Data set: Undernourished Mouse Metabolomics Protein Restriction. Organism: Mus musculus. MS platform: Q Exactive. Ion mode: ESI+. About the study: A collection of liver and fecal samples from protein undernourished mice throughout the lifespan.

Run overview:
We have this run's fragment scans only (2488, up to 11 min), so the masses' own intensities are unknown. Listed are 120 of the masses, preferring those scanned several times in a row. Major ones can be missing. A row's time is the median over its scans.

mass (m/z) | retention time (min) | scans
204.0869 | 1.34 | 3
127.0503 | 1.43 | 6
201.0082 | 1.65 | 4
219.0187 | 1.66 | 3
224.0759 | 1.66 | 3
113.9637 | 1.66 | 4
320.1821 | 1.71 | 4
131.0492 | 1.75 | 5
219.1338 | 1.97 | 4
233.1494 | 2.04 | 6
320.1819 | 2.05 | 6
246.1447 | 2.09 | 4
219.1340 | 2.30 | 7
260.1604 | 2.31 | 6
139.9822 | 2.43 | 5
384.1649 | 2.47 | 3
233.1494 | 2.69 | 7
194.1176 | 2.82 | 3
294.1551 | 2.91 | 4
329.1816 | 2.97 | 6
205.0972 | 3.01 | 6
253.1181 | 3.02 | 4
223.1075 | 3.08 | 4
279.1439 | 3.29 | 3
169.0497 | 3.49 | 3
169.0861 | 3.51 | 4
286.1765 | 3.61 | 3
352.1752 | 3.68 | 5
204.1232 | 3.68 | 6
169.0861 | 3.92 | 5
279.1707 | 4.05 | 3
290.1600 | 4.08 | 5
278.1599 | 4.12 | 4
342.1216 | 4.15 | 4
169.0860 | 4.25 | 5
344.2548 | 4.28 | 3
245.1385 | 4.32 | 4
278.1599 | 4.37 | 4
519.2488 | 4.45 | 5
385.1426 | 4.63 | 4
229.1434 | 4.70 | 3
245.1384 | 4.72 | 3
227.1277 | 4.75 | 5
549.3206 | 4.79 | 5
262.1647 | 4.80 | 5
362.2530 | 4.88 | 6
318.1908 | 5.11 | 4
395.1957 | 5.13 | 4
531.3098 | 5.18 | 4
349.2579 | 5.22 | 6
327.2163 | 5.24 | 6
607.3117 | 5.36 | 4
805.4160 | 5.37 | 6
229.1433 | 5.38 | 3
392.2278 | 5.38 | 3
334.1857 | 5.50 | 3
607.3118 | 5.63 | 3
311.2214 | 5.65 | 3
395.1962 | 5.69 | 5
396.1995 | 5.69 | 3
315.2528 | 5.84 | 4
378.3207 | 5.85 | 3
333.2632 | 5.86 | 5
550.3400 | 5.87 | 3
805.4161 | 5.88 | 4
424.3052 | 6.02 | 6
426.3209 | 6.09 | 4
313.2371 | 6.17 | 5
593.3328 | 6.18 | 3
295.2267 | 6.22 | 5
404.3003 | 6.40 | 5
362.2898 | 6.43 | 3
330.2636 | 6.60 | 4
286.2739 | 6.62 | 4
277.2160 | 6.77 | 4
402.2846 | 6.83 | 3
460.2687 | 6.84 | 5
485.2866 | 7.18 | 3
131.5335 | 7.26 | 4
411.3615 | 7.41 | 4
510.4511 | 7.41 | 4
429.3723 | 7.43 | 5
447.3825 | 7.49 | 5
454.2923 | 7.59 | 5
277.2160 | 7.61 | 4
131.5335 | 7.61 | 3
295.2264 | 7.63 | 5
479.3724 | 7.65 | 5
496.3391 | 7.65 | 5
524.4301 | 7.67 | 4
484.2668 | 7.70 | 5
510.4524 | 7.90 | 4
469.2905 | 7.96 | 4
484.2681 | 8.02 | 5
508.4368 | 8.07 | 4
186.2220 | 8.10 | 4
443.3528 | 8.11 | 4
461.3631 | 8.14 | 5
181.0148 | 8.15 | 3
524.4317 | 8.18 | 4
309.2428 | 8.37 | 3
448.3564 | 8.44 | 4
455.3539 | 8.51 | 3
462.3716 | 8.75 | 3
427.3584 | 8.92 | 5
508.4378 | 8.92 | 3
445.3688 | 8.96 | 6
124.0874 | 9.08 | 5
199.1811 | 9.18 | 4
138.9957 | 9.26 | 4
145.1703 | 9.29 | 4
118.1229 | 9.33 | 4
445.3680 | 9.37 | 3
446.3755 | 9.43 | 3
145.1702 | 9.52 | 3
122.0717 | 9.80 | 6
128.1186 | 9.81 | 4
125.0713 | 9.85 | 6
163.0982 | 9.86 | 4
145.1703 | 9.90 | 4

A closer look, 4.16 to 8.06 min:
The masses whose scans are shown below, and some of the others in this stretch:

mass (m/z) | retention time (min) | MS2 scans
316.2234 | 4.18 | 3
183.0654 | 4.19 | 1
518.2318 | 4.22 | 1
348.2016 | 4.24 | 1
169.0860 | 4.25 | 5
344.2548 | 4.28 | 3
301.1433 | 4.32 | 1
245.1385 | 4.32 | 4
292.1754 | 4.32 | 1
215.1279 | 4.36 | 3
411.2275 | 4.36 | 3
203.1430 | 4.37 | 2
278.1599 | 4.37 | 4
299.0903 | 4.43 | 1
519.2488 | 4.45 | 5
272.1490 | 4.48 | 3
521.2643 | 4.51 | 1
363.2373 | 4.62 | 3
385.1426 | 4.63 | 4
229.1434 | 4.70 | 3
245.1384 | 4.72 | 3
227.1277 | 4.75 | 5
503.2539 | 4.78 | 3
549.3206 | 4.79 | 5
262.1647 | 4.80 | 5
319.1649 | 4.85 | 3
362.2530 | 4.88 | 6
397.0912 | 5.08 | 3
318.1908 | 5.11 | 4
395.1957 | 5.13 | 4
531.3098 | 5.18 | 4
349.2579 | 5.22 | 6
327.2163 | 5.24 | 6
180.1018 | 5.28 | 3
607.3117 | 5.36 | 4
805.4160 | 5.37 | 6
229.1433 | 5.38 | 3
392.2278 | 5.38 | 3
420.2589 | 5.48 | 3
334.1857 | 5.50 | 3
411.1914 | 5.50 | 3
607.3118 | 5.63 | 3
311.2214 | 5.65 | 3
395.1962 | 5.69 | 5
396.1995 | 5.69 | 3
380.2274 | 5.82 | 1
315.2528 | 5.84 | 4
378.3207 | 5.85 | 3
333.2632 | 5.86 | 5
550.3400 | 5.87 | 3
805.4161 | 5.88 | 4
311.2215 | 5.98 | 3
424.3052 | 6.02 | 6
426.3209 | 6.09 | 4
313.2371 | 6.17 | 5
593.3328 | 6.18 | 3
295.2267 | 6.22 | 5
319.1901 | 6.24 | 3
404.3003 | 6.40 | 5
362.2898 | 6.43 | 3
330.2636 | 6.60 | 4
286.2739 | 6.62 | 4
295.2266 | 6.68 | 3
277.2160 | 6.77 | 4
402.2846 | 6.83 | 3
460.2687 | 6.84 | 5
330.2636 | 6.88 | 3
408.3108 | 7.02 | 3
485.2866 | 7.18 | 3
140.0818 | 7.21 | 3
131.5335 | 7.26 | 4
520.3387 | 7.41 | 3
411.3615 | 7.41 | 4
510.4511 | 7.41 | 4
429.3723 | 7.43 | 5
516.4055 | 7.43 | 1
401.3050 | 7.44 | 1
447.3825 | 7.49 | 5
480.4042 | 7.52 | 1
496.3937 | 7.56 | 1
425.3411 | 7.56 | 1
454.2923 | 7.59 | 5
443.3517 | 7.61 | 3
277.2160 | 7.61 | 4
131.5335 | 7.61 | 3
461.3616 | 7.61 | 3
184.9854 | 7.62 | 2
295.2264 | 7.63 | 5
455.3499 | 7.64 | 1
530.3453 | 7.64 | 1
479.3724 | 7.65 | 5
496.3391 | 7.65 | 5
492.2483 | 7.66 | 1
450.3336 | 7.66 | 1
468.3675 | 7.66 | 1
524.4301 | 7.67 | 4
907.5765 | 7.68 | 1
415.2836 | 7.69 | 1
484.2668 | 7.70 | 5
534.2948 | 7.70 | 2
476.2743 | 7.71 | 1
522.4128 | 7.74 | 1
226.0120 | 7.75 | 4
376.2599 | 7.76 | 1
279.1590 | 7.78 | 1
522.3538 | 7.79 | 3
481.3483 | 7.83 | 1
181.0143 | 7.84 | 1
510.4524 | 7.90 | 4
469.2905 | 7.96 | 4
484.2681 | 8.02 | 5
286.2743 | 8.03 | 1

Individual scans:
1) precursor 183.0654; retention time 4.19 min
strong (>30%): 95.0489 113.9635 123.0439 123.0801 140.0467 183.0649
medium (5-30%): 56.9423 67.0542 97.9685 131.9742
Tentatively Syringaldehyde, COc1cc(C=O)cc(OC)c1O or a related isomer (C9H10O4, [M+H]+). (p = 0.53).
Structure candidates for C9H10O4 [M+H]+, most likely first: Syringaldehyde, COc1cc(C=O)cc(OC)c1O 0.18; something else 0.82
Peaks: m/z 183.0649 C9H11O4+ (precursor); m/z 140.0467 C7H8O3+•; m/z 123.0439 C7H7O2+ loss of C2H4O2; m/z 95.0489 C6H7O+ loss of C3H4O3; m/z 67.0542 C5H7+

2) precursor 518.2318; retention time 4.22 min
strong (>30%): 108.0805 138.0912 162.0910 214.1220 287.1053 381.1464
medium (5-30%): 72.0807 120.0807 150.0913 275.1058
Candidate ion formulas, none certain: C34H32NO4+ 0.52. Under C34H32NO4+: assigned product ions: 381.1464 C26H21O3+, 287.1053 C20H15O2+, 275.1058 C19H15O2+, 214.1220 C14H16NO+, 162.0910 C10H12NO+, 150.0913 C9H12NO+, 138.0912 C8H12NO+, 120.0807 C8H10N+, 108.0805 C7H10N+, 72.0807 C4H10N+.

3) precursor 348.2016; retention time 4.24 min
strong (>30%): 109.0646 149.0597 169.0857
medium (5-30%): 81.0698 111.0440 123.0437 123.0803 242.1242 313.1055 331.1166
C16H30NO7+; most likely C16H26O7 as [M+NH4]+. No structure assigned. (p = 0.70).
Peaks: m/z 242.1242 C8H20NO7+; m/z 169.0857 C9H13O3+; m/z 149.0597 C9H9O2+; m/z 123.0803 C8H11O+; m/z 123.0437 C7H7O2+; m/z 111.0440 C6H7O2+; m/z 109.0646 C7H9O+; m/z 81.0698 C6H9+

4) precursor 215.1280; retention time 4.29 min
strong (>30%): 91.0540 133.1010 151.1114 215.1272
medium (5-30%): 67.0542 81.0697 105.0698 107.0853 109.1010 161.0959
Ion formula C11H19O4+; adduct and structure open. (p = 1.00).
Peaks: m/z 215.1272 C11H19O4+ (precursor); m/z 161.0959 C11H13O+ loss of 3 H2O; m/z 151.1114 C10H15O+ loss of CH2O2 + H2O; m/z 133.1010 C10H13+; m/z 109.1010 C8H13+; m/z 107.0853 C8H11+; m/z 105.0698 C8H9+; m/z 91.0540 C7H7+; m/z 81.0697 C6H9+; m/z 67.0542 C5H7+

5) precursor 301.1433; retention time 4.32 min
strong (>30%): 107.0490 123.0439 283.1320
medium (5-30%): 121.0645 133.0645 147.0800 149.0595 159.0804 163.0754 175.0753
Ion formula C18H21O4+; adduct and structure open. (p = 1.00).
Structure candidates, most likely first: Oc1cccc(CC2COCC2Cc2cc(O)cc(O)c2)c1 as [M+H]+ (in silico) 0.05; 4-Hydroxyenterodiol, OCC(Cc1cccc(O)c1)C(CO)Cc1ccc(O)c(O)c1 as [M+H-H2O]+ 0.05; something else 0.90
Peaks: m/z 283.1320 C18H19O3+ loss of H2O; m/z 175.0753 C11H11O2+; m/z 163.0754 C10H11O2+; m/z 159.0804 C11H11O+; m/z 149.0595 C9H9O2+; m/z 147.0800 C10H11O+; m/z 133.0645 C9H9O+; m/z 123.0439 C7H7O2+; m/z 121.0645 C8H9O+; m/z 107.0490 C7H7O+

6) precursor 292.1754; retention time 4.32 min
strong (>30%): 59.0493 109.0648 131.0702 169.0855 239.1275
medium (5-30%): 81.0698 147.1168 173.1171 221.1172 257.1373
C13H26NO6+; most likely C13H22O6 as [M+NH4]+. No structure assigned. (p = 0.83).
Peaks: m/z 257.1373 C13H21O5+ loss of H2O + NH3; m/z 239.1275 C13H19O4+ loss of 2 H2O + NH3; m/z 221.1172 C13H17O3+; m/z 173.1171 C9H17O3+; m/z 147.1168 C11H15+; m/z 131.0702 C6H11O3+; m/z 109.0648 C7H9O+; m/z 81.0698 C6H9+; m/z 59.0493 C3H7O+

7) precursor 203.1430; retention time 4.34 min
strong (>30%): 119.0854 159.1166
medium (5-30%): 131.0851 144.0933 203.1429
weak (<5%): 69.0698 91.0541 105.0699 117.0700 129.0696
Ion formula C14H19O+; adduct and structure open. (p = 0.99).
Peaks: m/z 203.1429 C14H19O+ (precursor); m/z 159.1166 C12H15+ loss of C2H4O; m/z 144.0933 C11H12+•; m/z 131.0851 C10H11+ loss of C4H8O; m/z 119.0854 C9H11+ loss of C5H8O; m/z 91.0541 C7H7+

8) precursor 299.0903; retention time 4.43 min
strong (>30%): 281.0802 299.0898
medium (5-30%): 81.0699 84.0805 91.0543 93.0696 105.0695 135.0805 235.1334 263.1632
Losses from the precursor: H2O to 281.0802. Low-mass fragments fit 135.0805 C9H11O+, 105.0695 C8H9+, 93.0696 C7H9+, 91.0543 C7H7+, 84.0805 C5H10N+, 81.0699 C6H9+.

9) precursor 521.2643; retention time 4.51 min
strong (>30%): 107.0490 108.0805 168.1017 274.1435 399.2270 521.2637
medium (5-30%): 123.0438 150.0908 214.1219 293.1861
Ion formula probably C30H37N2O6+. (p = 0.53).
Peaks: m/z 521.2637 C30H37N2O6+ (precursor); m/z 399.2270 C23H31N2O4+; m/z 293.1861 C16H25N2O3+; m/z 274.1435 C16H20NO3+; m/z 214.1219 C14H16NO+; m/z 168.1017 C9H14NO2+; m/z 150.0908 C9H12NO+; m/z 123.0438 C7H7O2+; m/z 108.0805 C7H10N+; m/z 107.0490 C7H7O+

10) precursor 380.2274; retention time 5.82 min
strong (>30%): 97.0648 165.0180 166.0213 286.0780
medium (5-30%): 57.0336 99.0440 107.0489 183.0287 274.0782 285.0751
Ion formula probably C17H34NO8+. (p = 0.69).
Peaks: m/z 183.0287 C8H7O5+; m/z 165.0180 C8H5O4+; m/z 107.0489 C7H7O+; m/z 99.0440 C5H7O2+; m/z 97.0648 C6H9O+; m/z 57.0336 C3H5O+

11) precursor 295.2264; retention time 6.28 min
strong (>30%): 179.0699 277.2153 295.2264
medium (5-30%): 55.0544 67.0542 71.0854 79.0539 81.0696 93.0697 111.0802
Ion formula C18H31O3+; adduct and structure open. (p = 1.00).
Peaks: m/z 295.2264 C18H31O3+ (precursor); m/z 277.2153 C18H29O2+ loss of H2O; m/z 111.0802 C7H11O+; m/z 93.0697 C7H9+; m/z 81.0696 C6H9+; m/z 79.0539 C6H7+; m/z 71.0854 C5H11+; m/z 67.0542 C5H7+; m/z 55.0544 C4H7+

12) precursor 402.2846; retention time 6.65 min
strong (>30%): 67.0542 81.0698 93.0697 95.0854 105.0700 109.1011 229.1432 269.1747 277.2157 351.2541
C21H40NO6+; most likely C21H36O6 as [M+NH4]+. No structure assigned. (p = 0.82).
Peaks: m/z 277.2157 C18H29O2+; m/z 269.1747 C15H25O4+; m/z 229.1432 C12H21O4+; m/z 109.1011 C8H13+; m/z 105.0700 C8H9+; m/z 95.0854 C7H11+; m/z 93.0697 C7H9+; m/z 81.0698 C6H9+; m/z 67.0542 C5H7+

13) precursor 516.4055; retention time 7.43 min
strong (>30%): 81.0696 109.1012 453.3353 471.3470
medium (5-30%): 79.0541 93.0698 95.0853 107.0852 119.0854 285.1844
Ion formula probably C32H54NO4+. (p = 0.62).
Peaks: m/z 471.3470 C30H47O4+ loss of C2H7N; m/z 453.3353 C30H45O3+; m/z 285.1844 C19H25O2+; m/z 119.0854 C9H11+; m/z 109.1012 C8H13+; m/z 107.0852 C8H11+; m/z 95.0853 C7H11+; m/z 93.0698 C7H9+; m/z 81.0696 C6H9+; m/z 79.0541 C6H7+

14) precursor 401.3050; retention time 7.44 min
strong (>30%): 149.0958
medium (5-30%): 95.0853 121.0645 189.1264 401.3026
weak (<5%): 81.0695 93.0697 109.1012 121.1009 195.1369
C26H41O3+; most likely C26H40O3 as [M+H]+. No structure assigned. (p = 0.81).
Structure candidates for C26H40O3 [M+H]+, most likely first: CC(=CCCC1(C)CCc2c(C)cc(C)c(C)c2O1)CCCC(C)CCC(=O)O (in silico) 0.10; something else 0.90
Peaks: m/z 401.3026 C26H41O3+ (precursor); m/z 189.1264 C13H17O+; m/z 149.0958 C10H13O+; m/z 121.1009 C9H13+; m/z 121.0645 C8H9O+; m/z 95.0853 C7H11+; m/z 93.0697 C7H9+; m/z 81.0695 C6H9+

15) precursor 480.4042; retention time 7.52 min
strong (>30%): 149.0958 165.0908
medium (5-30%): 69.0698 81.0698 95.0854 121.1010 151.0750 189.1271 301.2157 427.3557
C29H54NO4+; most likely C29H50O4 as [M+NH4]+. No structure assigned. (p = 0.95).
Structure candidates for C29H50O4 [M+NH4]+, most likely first: Cc1c(C)c2c(c(C)c1O)CCC(C)(CCCC(C)CCCC(C)(O)CCCC(C)(C)O)O2 0.09; Cc1c(C)c2c(c(C)c1O)CCC(C)(CCCC(C)CC(O)CC(C)CCCC(C)(C)O)O2 0.03; something else 0.88
Peaks: m/z 427.3557 C29H47O2+ loss of 2 H2O + NH3; m/z 189.1271 C13H17O+; m/z 165.0908 C10H13O2+; m/z 151.0750 C9H11O2+; m/z 149.0958 C10H13O+; m/z 121.1010 C9H13+; m/z 95.0854 C7H11+; m/z 81.0698 C6H9+; m/z 69.0698 C5H9+

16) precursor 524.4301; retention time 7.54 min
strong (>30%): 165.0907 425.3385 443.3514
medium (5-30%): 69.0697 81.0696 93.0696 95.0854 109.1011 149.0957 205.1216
C31H58NO5+; most likely C31H54O5 as [M+NH4]+. No structure assigned. (p = 0.86). Class: Prenol lipids.
Peaks: m/z 443.3514 C29H47O3+; m/z 205.1216 C13H17O2+; m/z 165.0907 C10H13O2+; m/z 149.0957 C10H13O+; m/z 109.1011 C8H13+; m/z 95.0854 C7H11+; m/z 93.0696 C7H9+; m/z 81.0696 C6H9+; m/z 69.0697 C5H9+

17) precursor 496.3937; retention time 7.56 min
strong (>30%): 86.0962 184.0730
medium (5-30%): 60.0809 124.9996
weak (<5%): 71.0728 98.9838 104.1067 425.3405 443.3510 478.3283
Low-mass fragments fit 86.0962 C5H12N+, 60.0809 C3H10N+.

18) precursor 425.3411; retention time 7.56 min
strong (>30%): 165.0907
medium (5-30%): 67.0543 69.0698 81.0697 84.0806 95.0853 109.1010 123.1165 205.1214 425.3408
Tentatively alpha-Tocotrienol, CC(C)=CCCC(C)=CCCC(C)=CCCC1(C)CCc2c(C)c(O)c(C)c(C)c2O1 (C29H44O2, [M+H]+). (p = 0.62). Class: Prenol lipids.
Structure candidates for C29H44O2 [M+H]+, most likely first: alpha-Tocotrienol, CC(C)=CCCC(C)=CCCC(C)=CCCC1(C)CCc2c(C)c(O)c(C)c(C)c2O1 0.62; C=CC(=C(C)CCC=C(C)CCCC(C)C)C1(C)CCc2c(C)c(O)c(C)c(C)c2O1 0.06; C=C(CCC=C(C)CCC=C(C)CCC=C(C)C)CCc1c(C)c(O)c(C)c(C)c1O 0.05; something else 0.27
Peaks: m/z 425.3408 C29H45O2+ (precursor); m/z 205.1214 C13H17O2+; m/z 165.0907 C10H13O2+; m/z 123.1165 C9H15+; m/z 109.1010 C8H13+; m/z 95.0853 C7H11+; m/z 81.0697 C6H9+; m/z 69.0698 C5H9+; m/z 67.0543 C5H7+

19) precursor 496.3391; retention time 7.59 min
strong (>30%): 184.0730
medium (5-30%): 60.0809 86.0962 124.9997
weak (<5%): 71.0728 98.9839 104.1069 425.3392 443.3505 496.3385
Fragments are those of a lysophosphatidylcholine. Mass fits LPC 16:0, C24H50NO7P, as [M+H]+. Branching and the place of the chain on the backbone are not determined.
Peaks: m/z 496.3385 C24H51NO7P+ (precursor); m/z 425.3392 C22H50O5P+ loss of C2HNO2; m/z 184.0730 C5H15NO4P+; m/z 124.9997 C2H6O4P+; m/z 86.0962 C5H12N+; m/z 60.0809 C3H10N+

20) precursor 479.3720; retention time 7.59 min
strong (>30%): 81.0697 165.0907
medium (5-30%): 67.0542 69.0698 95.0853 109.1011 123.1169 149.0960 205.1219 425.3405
Tentatively Cc1c(C)c2c(c(C)c1O)CCC(C)(CCCC(C)CCCC(C)(O)CCC(O)C(C)(C)O)O2 or a related isomer (C29H50O5, [M+H]+). (p = 0.51).
Structure candidates for C29H50O5 [M+H]+, most likely first: Cc1c(C)c2c(c(C)c1O)CCC(C)(CCCC(C)CCCC(C)(O)CCC(O)C(C)(C)O)O2 0.12; CCC(O)C(O)CCC(C)(O)CCCC(C)CCCC1(C)CCc2c(C)c(O)c(C)c(C)c2O1 0.06; Cc1c(C)c2c(c(C)c1O)CCC(C)(CCCC(CO)CCCC(CO)CCCC(C)CO)O2 0.04; something else 0.78
Peaks: m/z 425.3405 C29H45O2+ loss of 3 H2O; m/z 205.1219 C13H17O2+; m/z 165.0907 C10H13O2+; m/z 149.0960 C10H13O+; m/z 123.1169 C9H15+; m/z 109.1011 C8H13+; m/z 95.0853 C7H11+; m/z 81.0697 C6H9+; m/z 69.0698 C5H9+; m/z 67.0542 C5H7+

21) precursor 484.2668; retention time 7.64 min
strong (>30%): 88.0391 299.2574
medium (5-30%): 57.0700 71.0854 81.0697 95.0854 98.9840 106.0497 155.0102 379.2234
Tentatively the lipid LPS 15:0 (C21H42NO9P, [M+H]+). (p = 0.60).
Peaks: m/z 379.2234 C18H36O6P+; m/z 299.2574 C18H35O3+; m/z 155.0102 C3H8O5P+; m/z 106.0497 C3H8NO3+; m/z 98.9840 H4O4P+; m/z 95.0854 C7H11+; m/z 88.0391 C3H6NO2+; m/z 81.0697 C6H9+; m/z 71.0854 C5H11+; m/z 57.0700 C4H9+

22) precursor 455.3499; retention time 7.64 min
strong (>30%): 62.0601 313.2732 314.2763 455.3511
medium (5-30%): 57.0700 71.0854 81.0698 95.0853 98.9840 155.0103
Ion formula probably C30H47O3+. A better scan would help confirm this. Much of the strong signal is not assigned to this ion.

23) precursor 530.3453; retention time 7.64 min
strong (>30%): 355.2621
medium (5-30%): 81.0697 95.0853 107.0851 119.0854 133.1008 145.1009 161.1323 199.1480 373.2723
Tentatively CC(CCC(=O)O)C1CCC2C3C(O)CC4CC(OC(=O)c5ccccc5)CCC4(C)C3CC(O)C12C or a related isomer (C31H44O6, [M+NH4]+). (p = 0.52). Class: Steroids and steroid derivatives.
Structure candidates for C31H44O6 [M+NH4]+, most likely first: CC(CCC(=O)O)C1CCC2C3C(O)CC4CC(OC(=O)c5ccccc5)CCC4(C)C3CC(O)C12C 0.40; CC(CCC(=O)Oc1cccc(C=O)c1)C1CCC2C3C(O)CC4CC(O)CCC4(C)C3CC(O)C12C 0.07; CC(CCC(=O)O)C1CCC2C3C(O)CC4CC(O)CCC4(C)C3CC(OC(=O)c3ccccc3)C12C (in silico) 0.04; something else 0.49
Peaks: m/z 373.2723 C24H37O3+; m/z 355.2621 C24H35O2+; m/z 199.1480 C15H19+; m/z 161.1323 C12H17+; m/z 145.1009 C11H13+; m/z 133.1008 C10H13+; m/z 119.0854 C9H11+; m/z 107.0851 C8H11+; m/z 95.0853 C7H11+; m/z 81.0697 C6H9+

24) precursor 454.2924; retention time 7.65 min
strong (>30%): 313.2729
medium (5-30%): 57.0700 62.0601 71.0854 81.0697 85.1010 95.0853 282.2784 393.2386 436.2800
Lipid: LPE 16:0 (C21H44NO7P, [M+H]+). Branching and the place of the chain on the backbone are not determined.
Peaks: m/z 436.2800 C21H43NO6P+ loss of H2O; m/z 393.2386 C19H38O6P+ loss of C2H7NO; m/z 313.2729 C19H37O3+; m/z 282.2784 C18H36NO+; m/z 95.0853 C7H11+; m/z 85.1010 C6H13+; m/z 81.0697 C6H9+; m/z 71.0854 C5H11+; m/z 62.0601 C2H8NO+; m/z 57.0700 C4H9+

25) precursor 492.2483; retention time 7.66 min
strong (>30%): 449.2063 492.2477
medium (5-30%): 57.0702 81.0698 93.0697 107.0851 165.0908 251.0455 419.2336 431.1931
Elutes with scan 24, and together they fit one molecule, C21H44NO7P, as [M+H]+ there and [M+K]+ here. Probably LPE 16:0, C21H44NO7P, as [M+K]+. This ion alone may not settle the call. (p = 0.71).
Peaks: m/z 492.2477 C21H44KNO7P+ (precursor); m/z 449.2063 C19H39KO7P+ loss of C2H5N; m/z 419.2336 C19H41KO5P+ loss of C2H3NO2; m/z 165.0908 C10H13O2+; m/z 107.0851 C8H11+; m/z 93.0697 C7H9+; m/z 81.0698 C6H9+; m/z 57.0702 C4H9+

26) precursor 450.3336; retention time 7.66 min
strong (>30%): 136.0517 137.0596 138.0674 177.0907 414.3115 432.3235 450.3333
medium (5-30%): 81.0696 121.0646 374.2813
Ion formula probably C23H49NO5P+. This ion alone may not settle the call. (p = 0.87).
Peaks: m/z 450.3333 C23H49NO5P+ (precursor); m/z 432.3235 C23H47NO4P+ loss of H2O; m/z 414.3115 C23H45NO3P+ loss of 2 H2O; m/z 374.2813 C20H41NO3P+ loss of C3H8O2; m/z 177.0907 C11H13O2+; m/z 137.0596 C8H9O2+; m/z 121.0646 C8H9O+; m/z 81.0696 C6H9+

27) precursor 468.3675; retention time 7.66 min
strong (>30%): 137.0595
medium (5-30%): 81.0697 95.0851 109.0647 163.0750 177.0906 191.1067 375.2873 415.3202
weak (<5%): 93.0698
Ion formula C27H50NO5+; adduct and structure open. (p = 0.92).
Peaks: m/z 415.3202 C27H43O3+ loss of 2 H2O + NH3; m/z 375.2873 C24H39O3+; m/z 191.1067 C12H15O2+; m/z 177.0906 C11H13O2+; m/z 163.0750 C10H11O2+; m/z 137.0595 C8H9O2+; m/z 109.0647 C7H9O+; m/z 95.0851 C7H11+; m/z 93.0698 C7H9+; m/z 81.0697 C6H9+

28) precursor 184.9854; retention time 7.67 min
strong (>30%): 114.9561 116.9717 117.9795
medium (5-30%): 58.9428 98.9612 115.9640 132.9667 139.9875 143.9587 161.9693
Likely inorganic or metal-containing ion. (p = 0.80)

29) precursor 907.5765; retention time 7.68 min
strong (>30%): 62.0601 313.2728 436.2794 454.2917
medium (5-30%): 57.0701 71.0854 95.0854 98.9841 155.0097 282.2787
Ion formula C42H89N2O14P2+; adduct and structure open. (p = 0.99). Class: Glycerophospholipids.
Peaks: m/z 454.2917 C21H45NO7P+; m/z 436.2794 C21H43NO6P+; m/z 313.2728 C19H37O3+; m/z 282.2787 C18H36NO+; m/z 155.0097 C3H8O5P+; m/z 98.9841 H4O4P+; m/z 95.0854 C7H11+; m/z 71.0854 C5H11+; m/z 62.0601 C2H8NO+; m/z 57.0701 C4H9+

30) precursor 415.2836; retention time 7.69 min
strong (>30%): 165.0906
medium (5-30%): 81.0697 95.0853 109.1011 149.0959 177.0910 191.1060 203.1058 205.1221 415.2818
Tentatively 11'-Carboxy-alpha-tocotrienol, CC(=CCCC1(C)CCc2c(C)c(O)c(C)c(C)c2O1)CCC=C(C)CCC(=O)O or a related isomer (C26H38O4, [M+H]+). (p = 0.51).
Structure candidates for C26H38O4 [M+H]+, most likely first: 11'-Carboxy-alpha-tocotrienol, CC(=CCCC1(C)CCc2c(C)c(O)c(C)c(C)c2O1)CCC=C(C)CCC(=O)O 0.41; something else 0.59
Peaks: m/z 415.2818 C26H39O4+ (precursor); m/z 205.1221 C13H17O2+; m/z 203.1058 C13H15O2+; m/z 191.1060 C12H15O2+; m/z 177.0910 C11H13O2+; m/z 165.0906 C10H13O2+; m/z 149.0959 C10H13O+; m/z 109.1011 C8H13+; m/z 95.0853 C7H11+; m/z 81.0697 C6H9+

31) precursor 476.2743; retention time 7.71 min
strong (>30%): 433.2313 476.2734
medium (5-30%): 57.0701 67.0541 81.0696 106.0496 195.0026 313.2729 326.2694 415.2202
C21H44NO7P, [M+Na]+: LPE 16:0 or an isomer (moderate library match). (lysophosphatidylethanolamine).
Peaks: m/z 476.2734 C21H44NNaO7P+ (precursor); m/z 433.2313 C19H39NaO7P+ loss of C2H5N; m/z 415.2202 C19H37NaO6P+ loss of C2H7NO; m/z 313.2729 C19H37O3+; m/z 195.0026 C3H9NaO6P+; m/z 81.0696 C6H9+; m/z 67.0541 C5H7+; m/z 57.0701 C4H9+

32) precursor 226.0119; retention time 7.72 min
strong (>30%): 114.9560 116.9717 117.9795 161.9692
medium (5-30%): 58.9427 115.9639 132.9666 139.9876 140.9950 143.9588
Likely inorganic or metal-containing ion. (p = 0.80)

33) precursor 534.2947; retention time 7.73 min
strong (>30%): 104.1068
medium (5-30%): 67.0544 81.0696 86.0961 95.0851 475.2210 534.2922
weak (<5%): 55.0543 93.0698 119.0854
Elutes with scan 19, and together they fit one molecule, C24H50NO7P, as [M+H]+ there and [M+K]+ here. Probably LPC 16:0, C24H50NO7P, as [M+K]+. (p = 0.79).
Peaks: m/z 534.2922 C24H50KNO7P+ (precursor); m/z 475.2210 C21H41KO7P+ loss of C3H9N; m/z 119.0854 C9H11+; m/z 104.1068 C5H14NO+; m/z 95.0851 C7H11+; m/z 93.0698 C7H9+; m/z 86.0961 C5H12N+; m/z 81.0696 C6H9+; m/z 67.0544 C5H7+; m/z 55.0543 C4H7+

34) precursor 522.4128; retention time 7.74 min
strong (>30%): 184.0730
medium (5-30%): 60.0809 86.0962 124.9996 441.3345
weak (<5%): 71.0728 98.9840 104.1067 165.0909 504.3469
Low-mass fragments fit 86.0962 C5H12N+, 60.0809 C3H10N+.

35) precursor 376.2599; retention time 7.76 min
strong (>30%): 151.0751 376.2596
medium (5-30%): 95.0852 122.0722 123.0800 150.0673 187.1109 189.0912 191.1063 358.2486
C21H34N3O3+; most likely C21H33N3O3 as [M+H]+. No structure assigned. (p = 0.71).
Peaks: m/z 376.2596 C21H34N3O3+ (precursor); m/z 358.2486 C21H32N3O2+ loss of H2O; m/z 191.1063 C12H15O2+; m/z 189.0912 C12H13O2+; m/z 187.1109 C13H15O+; m/z 151.0751 C9H11O2+; m/z 150.0673 C9H10O2+•; m/z 123.0800 C8H11O+; m/z 95.0852 C7H11+

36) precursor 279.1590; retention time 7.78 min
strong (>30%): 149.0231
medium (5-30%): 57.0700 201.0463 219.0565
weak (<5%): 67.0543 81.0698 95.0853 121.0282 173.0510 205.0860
[M+H]+ of C16H22O4; probably Dibutyl phthalate, CCCCOC(=O)c1ccccc1C(=O)OCCCC or a near isomer. (p = 0.82).
Peaks: m/z 149.0231 C8H5O3+; m/z 121.0282 C7H5O2+; m/z 57.0700 C4H9+

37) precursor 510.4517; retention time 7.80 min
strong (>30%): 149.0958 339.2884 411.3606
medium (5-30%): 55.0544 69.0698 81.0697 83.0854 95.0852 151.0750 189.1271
Ion formula probably C31H60NO4+. (p = 0.59).
Peaks: m/z 411.3606 C29H47O+; m/z 339.2884 C21H39O3+; m/z 189.1271 C13H17O+; m/z 151.0750 C9H11O2+; m/z 149.0958 C10H13O+; m/z 95.0852 C7H11+; m/z 83.0854 C6H11+; m/z 81.0697 C6H9+; m/z 69.0698 C5H9+; m/z 55.0544 C4H7+

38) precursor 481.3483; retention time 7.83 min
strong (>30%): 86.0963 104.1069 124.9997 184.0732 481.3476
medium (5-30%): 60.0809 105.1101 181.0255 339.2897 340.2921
Probably LPC O-16:1, C24H50NO6P, as [M+H]+. The selected precursor is its M+1 isotope peak. (p = 0.74)

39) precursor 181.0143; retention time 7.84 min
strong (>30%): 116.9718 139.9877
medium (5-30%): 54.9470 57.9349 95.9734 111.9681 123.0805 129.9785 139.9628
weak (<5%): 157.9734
Likely inorganic or metal-containing ion. (p = 0.80)

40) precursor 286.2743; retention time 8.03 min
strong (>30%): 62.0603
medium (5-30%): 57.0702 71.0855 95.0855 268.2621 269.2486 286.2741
C17H35NO2, seen as [M+H]+. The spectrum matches Pentadecanoyl Ethanolamide, CCCCCCCCCCCCCCC(=O)NCCO (MSI level 2). Chain, branch and double-bond positions are not determined. Compound class: Organic nitrogen compounds > Organonitrogen compounds.
Peaks: m/z 286.2741 C17H36NO2+ (precursor); m/z 268.2621 C17H34NO+ loss of H2O; m/z 95.0855 C7H11+; m/z 71.0855 C5H11+; m/z 62.0603 C2H8NO+; m/z 57.0702 C4H9+

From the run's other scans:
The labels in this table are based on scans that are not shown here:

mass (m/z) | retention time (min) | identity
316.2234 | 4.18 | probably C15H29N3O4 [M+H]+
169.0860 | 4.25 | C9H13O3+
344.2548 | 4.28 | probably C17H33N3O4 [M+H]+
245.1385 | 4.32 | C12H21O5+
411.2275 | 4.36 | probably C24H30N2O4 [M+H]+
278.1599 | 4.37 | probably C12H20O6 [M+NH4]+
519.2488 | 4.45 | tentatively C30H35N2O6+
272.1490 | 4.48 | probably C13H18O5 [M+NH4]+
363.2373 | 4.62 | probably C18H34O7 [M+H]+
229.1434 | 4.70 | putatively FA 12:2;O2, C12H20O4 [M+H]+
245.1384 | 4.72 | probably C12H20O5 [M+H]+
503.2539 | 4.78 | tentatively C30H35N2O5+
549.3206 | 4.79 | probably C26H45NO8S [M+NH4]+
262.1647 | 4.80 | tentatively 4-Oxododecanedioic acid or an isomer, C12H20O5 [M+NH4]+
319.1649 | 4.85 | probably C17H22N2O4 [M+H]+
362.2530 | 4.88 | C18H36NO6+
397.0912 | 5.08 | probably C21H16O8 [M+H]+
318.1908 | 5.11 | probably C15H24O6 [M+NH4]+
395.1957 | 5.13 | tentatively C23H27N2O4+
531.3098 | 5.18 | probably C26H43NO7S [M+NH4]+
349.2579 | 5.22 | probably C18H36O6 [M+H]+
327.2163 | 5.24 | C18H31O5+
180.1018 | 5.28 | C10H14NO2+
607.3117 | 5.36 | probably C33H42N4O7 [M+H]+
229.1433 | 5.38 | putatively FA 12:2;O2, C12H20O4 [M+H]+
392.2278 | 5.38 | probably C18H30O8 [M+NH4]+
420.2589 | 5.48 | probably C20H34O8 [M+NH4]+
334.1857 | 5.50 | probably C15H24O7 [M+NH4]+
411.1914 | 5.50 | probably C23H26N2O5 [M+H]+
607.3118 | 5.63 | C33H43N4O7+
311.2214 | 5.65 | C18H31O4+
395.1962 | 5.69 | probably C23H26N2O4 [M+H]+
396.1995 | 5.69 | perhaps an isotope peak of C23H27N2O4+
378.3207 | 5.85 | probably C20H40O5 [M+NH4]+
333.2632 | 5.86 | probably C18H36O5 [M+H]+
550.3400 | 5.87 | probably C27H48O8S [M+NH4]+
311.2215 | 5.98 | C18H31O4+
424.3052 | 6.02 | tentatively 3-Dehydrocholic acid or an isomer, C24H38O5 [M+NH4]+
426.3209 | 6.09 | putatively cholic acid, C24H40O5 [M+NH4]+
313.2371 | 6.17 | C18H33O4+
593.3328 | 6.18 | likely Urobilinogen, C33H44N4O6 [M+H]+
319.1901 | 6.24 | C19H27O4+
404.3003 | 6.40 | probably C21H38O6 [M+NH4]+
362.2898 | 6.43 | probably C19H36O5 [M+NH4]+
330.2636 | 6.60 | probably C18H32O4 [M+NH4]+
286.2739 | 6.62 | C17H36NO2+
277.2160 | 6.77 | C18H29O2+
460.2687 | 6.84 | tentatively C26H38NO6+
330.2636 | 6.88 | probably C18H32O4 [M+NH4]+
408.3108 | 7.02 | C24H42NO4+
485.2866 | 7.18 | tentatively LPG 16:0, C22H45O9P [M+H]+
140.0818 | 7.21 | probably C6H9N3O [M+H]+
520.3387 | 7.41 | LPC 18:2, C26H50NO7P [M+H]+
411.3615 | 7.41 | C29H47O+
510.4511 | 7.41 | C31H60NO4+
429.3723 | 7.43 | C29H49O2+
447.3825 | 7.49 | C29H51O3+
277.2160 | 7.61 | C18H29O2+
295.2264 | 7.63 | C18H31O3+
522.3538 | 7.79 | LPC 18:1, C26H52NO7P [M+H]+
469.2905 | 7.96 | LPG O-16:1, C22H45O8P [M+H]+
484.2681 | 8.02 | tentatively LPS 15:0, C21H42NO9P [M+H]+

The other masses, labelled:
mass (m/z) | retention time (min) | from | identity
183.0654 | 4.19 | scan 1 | tentatively Syringaldehyde or an isomer, C9H10O4 [M+H]+
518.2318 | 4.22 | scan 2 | unknown
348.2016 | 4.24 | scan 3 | probably C16H26O7 [M+NH4]+
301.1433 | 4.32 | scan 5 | C18H21O4+
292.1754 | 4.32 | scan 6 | probably C13H22O6 [M+NH4]+
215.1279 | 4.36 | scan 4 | C11H19O4+
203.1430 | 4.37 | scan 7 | C14H19O+
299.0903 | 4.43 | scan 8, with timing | probably [M+K]+ of the molecule that gives 278.1599 (C12H20O6)
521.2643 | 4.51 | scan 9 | tentatively C30H37N2O6+
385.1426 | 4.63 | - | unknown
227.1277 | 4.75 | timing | probably [M+H-H2O]+ of the molecule that gives 262.1647 (tentatively 4-Oxododecanedioic acid or an isomer)
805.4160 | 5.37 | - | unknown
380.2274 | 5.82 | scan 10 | tentatively C17H34NO8+
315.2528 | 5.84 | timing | probably [M+H-H2O]+ of the molecule that gives 333.2632 (C18H36O5)
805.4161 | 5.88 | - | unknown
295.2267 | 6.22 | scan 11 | C18H31O3+
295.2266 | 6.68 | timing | probably [M+H-H2O]+ of the molecule that gives 330.2636 (C18H32O4)
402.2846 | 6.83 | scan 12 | probably C21H36O6 [M+NH4]+
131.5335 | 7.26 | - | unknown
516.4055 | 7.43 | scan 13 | tentatively C32H54NO4+
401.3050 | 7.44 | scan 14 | probably C26H40O3 [M+H]+
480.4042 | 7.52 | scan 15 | probably C29H50O4 [M+NH4]+
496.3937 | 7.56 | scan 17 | unknown
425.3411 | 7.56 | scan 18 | tentatively alpha-Tocotrienol, C29H44O2 [M+H]+
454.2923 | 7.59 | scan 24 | LPE 16:0, C21H44NO7P [M+H]+
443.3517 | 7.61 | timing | probably [M+H-2H2O]+ of the molecule that gives 479.3724 (C29H50O5)
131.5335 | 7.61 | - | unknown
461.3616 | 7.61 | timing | probably [M+H-H2O]+ of the molecule that gives 479.3724 (C29H50O5)
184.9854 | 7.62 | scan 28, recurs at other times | probably an inorganic or metal-containing ion (perhaps background, or a peak's tail)
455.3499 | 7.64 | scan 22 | tentatively C30H47O3+ (the spectrum may be mixed)
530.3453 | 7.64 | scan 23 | tentatively CC(CCC(=O)O)C1CCC2C3C(O)CC4CC(OC(=O)c5ccccc5)CCC4(C)C3CC(O)C12C or an isomer, C31H44O6 [M+NH4]+
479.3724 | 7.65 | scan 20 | tentatively Cc1c(C)c2c(c(C)c1O)CCC(C)(CCCC(C)CCCC(C)(O)CCC(O)C(C)(C)O)O2 or an isomer, C29H50O5 [M+H]+
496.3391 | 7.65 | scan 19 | LPC 16:0, C24H50NO7P [M+H]+
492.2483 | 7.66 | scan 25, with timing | probably [M+K]+ of the molecule that gives 454.2923 (LPE 16:0)
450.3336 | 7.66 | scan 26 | tentatively C23H49NO5P+
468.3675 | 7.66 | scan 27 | C27H50NO5+
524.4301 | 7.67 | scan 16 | probably C31H54O5 [M+NH4]+
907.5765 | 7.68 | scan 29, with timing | probably [2M+H]+ of the molecule that gives 476.2743 (tentatively LPE 16:0 or an isomer)
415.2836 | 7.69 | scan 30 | tentatively 11'-Carboxy-alpha-tocotrienol or an isomer, C26H38O4 [M+H]+
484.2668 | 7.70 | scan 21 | tentatively LPS 15:0, C21H42NO9P [M+H]+
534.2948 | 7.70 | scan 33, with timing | probably [M+K]+ of the molecule that gives 496.3391 (LPC 16:0)
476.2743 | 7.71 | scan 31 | tentatively LPE 16:0 or an isomer, C21H44NO7P [M+Na]+
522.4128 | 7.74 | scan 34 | unknown
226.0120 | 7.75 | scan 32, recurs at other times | probably an inorganic or metal-containing ion (perhaps background, or a peak's tail)
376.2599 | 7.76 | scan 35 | probably C21H33N3O3 [M+H]+
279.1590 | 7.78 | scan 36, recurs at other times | likely Dibutyl phthalate or an isomer, C16H22O4 [M+H]+, usually a lab contaminant (perhaps background, or a peak's tail)
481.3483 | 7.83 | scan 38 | perhaps an isotope peak of C24H51NO6P+
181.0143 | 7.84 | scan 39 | probably an inorganic or metal-containing ion
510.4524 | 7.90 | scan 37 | tentatively C31H60NO4+
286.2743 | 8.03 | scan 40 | putatively Pentadecanoyl Ethanolamide or an isomer, C17H35NO2 [M+H]+

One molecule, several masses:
- At 4.37 min, 2 masses probably come from one molecule, C12H20O6: 278.1599 [M+NH4]+ and 299.0903 [M+K]+.
- At 4.80 min, 2 masses probably come from one molecule, tentatively 4-Oxododecanedioic acid or an isomer (C12H20O5): 262.1647 [M+NH4]+ and 227.1277 [M+H-H2O]+.
- At 5.86 min, 2 masses probably come from one molecule, C18H36O5: 333.2632 [M+H]+ and 315.2528 [M+H-H2O]+.
- At 6.60 min, 2 masses probably come from one molecule, C18H32O4: 330.2636 [M+NH4]+ and 295.2266 [M+H-H2O]+.
- At 7.59 min, 2 masses probably come from one molecule, LPE 16:0 (C21H44NO7P): 454.2923 [M+H]+ and 492.2483 [M+K]+.
- At 7.65 min, 3 masses probably come from one molecule, tentatively Cc1c(C)c2c(c(C)c1O)CCC(C)(CCCC(C)CCCC(C)(O)CCC(O)C(C)(C)O)O2 or an isomer (C29H50O5): 479.3724 [M+H]+, 461.3616 [M+H-H2O]+ and 443.3517 [M+H-2H2O]+.
- At 7.65 min, 2 masses probably come from one molecule, LPC 16:0 (C24H50NO7P): 496.3391 [M+H]+ and 534.2948 [M+K]+.
- At 7.71 min, 2 masses probably come from one molecule, tentatively LPE 16:0 or an isomer (C21H44NO7P): 476.2743 [M+Na]+ and 907.5765 [2M+H]+.